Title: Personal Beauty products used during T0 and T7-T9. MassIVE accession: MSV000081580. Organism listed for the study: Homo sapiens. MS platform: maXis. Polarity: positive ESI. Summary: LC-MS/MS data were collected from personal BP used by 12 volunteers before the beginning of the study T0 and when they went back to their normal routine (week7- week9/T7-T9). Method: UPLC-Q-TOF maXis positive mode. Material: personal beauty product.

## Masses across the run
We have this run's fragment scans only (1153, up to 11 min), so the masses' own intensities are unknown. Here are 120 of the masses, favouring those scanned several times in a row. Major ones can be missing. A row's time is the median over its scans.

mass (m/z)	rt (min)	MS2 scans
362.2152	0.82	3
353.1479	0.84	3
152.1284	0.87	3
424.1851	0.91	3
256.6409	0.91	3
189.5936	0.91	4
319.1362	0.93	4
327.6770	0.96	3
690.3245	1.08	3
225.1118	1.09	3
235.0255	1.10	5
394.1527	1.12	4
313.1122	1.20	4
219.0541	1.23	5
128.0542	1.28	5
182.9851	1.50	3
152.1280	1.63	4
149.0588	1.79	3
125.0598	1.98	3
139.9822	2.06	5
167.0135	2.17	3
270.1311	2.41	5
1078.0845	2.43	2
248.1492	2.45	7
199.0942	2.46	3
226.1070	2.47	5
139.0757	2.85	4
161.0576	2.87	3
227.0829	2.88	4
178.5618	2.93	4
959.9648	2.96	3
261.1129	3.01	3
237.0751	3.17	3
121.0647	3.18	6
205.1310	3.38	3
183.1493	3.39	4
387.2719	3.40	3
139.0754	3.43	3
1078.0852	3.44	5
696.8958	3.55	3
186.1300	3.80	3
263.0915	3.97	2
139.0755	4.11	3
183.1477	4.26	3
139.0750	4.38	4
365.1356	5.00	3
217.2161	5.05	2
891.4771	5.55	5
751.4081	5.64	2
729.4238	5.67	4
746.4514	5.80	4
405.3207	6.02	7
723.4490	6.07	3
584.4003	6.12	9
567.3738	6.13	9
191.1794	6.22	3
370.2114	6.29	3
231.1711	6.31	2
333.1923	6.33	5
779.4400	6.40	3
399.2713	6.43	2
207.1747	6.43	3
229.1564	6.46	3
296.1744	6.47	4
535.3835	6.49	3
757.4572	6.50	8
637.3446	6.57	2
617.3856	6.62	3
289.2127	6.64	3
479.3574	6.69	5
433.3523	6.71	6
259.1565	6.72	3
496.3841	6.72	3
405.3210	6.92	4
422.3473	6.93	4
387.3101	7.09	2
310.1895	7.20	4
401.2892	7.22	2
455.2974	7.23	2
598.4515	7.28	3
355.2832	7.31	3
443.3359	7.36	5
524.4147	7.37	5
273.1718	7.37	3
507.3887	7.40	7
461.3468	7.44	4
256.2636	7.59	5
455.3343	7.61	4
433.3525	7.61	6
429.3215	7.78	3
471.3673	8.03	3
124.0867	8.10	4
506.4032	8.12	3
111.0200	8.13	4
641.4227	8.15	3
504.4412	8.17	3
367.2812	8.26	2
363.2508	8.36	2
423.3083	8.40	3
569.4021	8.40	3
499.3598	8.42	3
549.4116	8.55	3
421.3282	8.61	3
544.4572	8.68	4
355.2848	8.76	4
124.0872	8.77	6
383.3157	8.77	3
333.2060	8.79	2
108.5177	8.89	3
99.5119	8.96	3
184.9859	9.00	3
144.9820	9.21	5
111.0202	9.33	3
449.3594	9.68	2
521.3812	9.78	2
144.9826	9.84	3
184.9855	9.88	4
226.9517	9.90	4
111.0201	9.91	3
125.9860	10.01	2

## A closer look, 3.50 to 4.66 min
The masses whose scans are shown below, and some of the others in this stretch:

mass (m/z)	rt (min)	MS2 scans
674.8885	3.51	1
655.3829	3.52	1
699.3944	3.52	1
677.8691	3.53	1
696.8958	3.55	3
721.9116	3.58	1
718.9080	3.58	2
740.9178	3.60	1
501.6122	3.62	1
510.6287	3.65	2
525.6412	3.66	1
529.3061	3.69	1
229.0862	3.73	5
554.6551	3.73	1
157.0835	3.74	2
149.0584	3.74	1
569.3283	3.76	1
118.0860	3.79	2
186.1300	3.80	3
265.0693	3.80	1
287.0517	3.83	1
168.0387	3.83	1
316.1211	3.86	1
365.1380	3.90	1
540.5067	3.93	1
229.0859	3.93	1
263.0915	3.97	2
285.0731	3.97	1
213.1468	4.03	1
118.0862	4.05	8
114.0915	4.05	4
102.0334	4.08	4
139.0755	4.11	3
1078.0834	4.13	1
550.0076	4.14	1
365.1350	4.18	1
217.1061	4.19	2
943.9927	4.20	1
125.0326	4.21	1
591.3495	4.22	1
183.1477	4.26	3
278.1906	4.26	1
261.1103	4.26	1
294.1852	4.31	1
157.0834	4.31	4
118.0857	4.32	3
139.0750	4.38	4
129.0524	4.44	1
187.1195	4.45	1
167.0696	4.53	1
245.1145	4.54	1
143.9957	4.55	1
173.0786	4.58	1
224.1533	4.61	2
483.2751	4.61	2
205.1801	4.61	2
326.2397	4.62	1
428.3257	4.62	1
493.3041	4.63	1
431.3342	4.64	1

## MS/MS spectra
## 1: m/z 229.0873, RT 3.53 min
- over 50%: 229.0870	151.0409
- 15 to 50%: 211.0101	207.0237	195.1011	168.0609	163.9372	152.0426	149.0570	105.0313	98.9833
Best ion formula, uncertain: C14H13O3+. Much of the strong signal is not assigned to this ion.

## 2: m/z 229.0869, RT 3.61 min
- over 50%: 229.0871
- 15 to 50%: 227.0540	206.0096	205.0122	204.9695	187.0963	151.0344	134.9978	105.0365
Ion formula C14H13O3+; adduct and structure open. This scan alone may not settle the call. Much of the strong signal is not assigned to this ion.

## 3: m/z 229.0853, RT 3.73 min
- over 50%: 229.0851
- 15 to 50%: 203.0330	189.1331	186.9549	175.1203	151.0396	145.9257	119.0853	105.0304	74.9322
Ion formula C14H13O3+; adduct and structure open. This scan alone may not settle the call. Much of the strong signal is not assigned to this ion.

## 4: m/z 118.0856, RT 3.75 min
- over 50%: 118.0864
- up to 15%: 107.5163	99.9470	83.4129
Best ion formula, uncertain: C5H12NO2+. This scan alone may not settle the call.

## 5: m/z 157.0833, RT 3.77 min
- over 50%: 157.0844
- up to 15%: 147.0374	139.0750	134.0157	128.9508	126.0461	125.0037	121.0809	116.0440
Best ion formula, uncertain: C6H14NaO3+. This ion alone may not settle the call.

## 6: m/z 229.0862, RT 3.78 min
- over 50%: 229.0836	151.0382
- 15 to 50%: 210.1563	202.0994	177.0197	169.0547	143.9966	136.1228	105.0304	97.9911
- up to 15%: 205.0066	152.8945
Tentatively oxybenzone, COc1ccc(C(=O)c2ccccc2)c(O)c1 (C14H12O3, [M+H]+).

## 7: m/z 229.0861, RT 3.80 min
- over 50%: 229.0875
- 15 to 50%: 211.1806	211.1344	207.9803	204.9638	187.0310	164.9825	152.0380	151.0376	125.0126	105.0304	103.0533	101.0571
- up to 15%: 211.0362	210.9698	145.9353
C14H13O3+; most likely C14H12O3 as [M+H]+. No structure assigned. Much of the strong signal is not assigned to this ion.

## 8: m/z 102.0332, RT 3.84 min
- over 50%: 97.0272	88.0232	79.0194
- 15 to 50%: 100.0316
Best ion formula, uncertain: C7H4N+. This ion alone may not settle the call. Much of the strong signal is not assigned to this ion.

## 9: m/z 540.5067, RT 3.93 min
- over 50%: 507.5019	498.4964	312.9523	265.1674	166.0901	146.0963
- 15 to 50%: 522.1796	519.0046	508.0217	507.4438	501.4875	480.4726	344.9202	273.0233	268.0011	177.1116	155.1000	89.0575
Losses from the precursor: C2H2O to 498.4964. Low-mass fragments fit 146.0963 C10H12N+.

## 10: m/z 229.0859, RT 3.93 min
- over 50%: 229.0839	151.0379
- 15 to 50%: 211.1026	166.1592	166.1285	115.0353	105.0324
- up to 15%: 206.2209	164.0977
Tentatively oxybenzone, COc1ccc(C(=O)c2ccccc2)c(O)c1 (C14H12O3, [M+H]+).

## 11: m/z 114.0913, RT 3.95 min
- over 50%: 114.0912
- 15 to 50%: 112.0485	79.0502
Ion formula C6H12NO+; adduct and structure open. This scan alone may not settle the call.

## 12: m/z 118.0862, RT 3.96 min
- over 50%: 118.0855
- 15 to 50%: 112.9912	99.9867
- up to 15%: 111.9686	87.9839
Best ion formula, uncertain: C5H12NO2+.

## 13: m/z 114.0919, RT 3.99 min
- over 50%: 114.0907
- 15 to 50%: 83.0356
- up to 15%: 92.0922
Ion formula C6H12NO+; adduct and structure open. This scan alone may not settle the call.

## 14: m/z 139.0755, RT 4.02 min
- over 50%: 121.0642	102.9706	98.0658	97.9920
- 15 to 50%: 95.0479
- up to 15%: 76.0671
C8H11O2+; most likely C8H10O2 as [M+H]+. No structure assigned.

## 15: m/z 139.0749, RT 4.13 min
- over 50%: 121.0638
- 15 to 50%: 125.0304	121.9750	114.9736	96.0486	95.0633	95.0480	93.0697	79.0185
C8H11O2+; most likely C8H10O2 as [M+H]+. No structure assigned. Estimated probability 0.95.
Peaks:
79.0185 C5H3O+ (C3H8O lost)
93.0697 C7H9+ (CH2O2 lost)
95.0480 C6H7O+ (C2H4O lost)
121.0638 C8H9O+ (H2O lost)
Chance of each structure for C8H10O2 [M+H]+:
Anisyl alcohol, COc1ccc(CO)cc1: 0.13
other: 0.87

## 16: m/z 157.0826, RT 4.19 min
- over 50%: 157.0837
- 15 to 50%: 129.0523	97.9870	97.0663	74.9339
Best ion formula, uncertain: C6H14NaO3+. This ion alone may not settle the call.

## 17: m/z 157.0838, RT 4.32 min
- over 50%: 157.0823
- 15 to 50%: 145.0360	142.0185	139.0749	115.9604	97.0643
Best ion formula, uncertain: C6H14NaO3+. This ion alone may not settle the call.

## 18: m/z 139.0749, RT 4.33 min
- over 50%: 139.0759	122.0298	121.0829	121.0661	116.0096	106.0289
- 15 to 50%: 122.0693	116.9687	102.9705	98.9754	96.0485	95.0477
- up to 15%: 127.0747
C8H11O2+; most likely C8H10O2 as [M+H]+. No structure assigned. Much of the strong signal is not assigned to this ion.

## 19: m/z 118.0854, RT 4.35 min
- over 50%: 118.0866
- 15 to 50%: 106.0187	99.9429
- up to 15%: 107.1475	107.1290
Best ion formula, uncertain: C5H12NO2+. This scan alone may not settle the call.

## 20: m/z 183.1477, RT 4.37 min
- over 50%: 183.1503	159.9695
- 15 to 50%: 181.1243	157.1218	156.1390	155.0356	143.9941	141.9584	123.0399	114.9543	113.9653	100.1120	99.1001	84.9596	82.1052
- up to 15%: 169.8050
Low-mass fragments fit 100.1120 C6H14N+.

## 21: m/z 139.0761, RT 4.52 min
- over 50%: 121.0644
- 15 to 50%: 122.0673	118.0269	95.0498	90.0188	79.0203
C8H11O2+; most likely C8H10O2 as [M+H]+. No structure assigned. Much of the strong signal is not assigned to this ion.

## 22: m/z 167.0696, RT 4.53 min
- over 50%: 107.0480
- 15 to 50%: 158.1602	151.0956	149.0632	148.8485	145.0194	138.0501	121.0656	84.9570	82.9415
C9H11O3+; most likely C9H10O3 as [M+H]+. No structure assigned. Much of the strong signal is not assigned to this ion.

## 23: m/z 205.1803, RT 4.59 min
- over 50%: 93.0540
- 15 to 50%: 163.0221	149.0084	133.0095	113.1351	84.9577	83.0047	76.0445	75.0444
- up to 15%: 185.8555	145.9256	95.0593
C11H25O3+; most likely C11H24O3 as [M+H]+. No structure assigned. Much of the strong signal is not assigned to this ion.

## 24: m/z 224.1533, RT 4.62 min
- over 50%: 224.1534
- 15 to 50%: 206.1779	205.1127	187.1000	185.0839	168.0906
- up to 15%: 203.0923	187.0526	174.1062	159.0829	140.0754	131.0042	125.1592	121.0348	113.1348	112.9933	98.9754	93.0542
Losses from the precursor: C4H8 to 168.0906.

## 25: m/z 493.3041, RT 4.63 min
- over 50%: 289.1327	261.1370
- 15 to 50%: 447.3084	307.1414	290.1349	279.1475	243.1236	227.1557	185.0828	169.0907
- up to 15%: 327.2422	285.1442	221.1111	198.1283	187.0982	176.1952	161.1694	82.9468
Formula candidates: C23H46N2O7P+, score 0.18.

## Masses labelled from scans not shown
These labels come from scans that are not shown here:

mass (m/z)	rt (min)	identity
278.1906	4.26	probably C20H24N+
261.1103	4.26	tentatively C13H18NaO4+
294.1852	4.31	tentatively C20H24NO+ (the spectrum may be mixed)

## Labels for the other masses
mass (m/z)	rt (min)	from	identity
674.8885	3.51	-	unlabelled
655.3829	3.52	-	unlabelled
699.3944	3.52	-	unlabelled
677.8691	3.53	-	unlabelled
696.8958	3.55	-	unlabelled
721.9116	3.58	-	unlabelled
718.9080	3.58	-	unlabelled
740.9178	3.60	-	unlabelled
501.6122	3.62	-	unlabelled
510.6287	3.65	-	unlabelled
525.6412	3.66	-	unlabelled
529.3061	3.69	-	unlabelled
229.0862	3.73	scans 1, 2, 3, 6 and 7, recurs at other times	tentatively oxybenzone, C14H12O3 [M+H]+ (perhaps background, or a peak's tail)
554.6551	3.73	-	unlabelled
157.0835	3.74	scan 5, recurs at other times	tentatively C6H14NaO3+ (perhaps background, or a peak's tail)
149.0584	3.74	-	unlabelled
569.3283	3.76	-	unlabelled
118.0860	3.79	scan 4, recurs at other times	tentatively C5H12NO2+ (perhaps background, or a peak's tail)
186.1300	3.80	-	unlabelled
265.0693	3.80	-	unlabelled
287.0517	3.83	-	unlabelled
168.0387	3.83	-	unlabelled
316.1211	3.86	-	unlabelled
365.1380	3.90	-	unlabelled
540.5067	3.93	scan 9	unlabelled
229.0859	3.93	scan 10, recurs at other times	tentatively oxybenzone, C14H12O3 [M+H]+ (perhaps background, or a peak's tail)
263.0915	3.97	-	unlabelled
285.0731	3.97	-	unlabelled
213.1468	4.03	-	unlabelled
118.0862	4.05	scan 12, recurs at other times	tentatively C5H12NO2+ (perhaps background, or a peak's tail)
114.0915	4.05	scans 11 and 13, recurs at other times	probably C6H12NO+ (perhaps background, or a peak's tail)
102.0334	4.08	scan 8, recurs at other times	tentatively C7H4N+ (the spectrum may be mixed) (perhaps background, or a peak's tail)
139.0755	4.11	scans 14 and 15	probably C8H10O2 [M+H]+
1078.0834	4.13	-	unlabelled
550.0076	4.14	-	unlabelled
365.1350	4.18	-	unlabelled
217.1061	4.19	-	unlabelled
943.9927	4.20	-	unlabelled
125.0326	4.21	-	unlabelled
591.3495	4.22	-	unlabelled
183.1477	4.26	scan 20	unlabelled
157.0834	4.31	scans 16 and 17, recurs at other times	tentatively C6H14NaO3+ (perhaps background, or a peak's tail)
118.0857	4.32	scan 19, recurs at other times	tentatively C5H12NO2+ (perhaps background, or a peak's tail)
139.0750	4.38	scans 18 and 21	probably C8H10O2 [M+H]+ (the spectrum may be mixed)
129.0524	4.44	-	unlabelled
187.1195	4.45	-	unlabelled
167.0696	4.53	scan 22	probably C9H10O3 [M+H]+ (the spectrum may be mixed)
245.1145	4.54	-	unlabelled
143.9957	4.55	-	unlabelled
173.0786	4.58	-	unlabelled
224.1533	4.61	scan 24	unlabelled
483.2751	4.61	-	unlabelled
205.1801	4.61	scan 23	probably C11H24O3 [M+H]+ (the spectrum may be mixed)
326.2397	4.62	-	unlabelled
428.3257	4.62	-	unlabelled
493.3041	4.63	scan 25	unlabelled
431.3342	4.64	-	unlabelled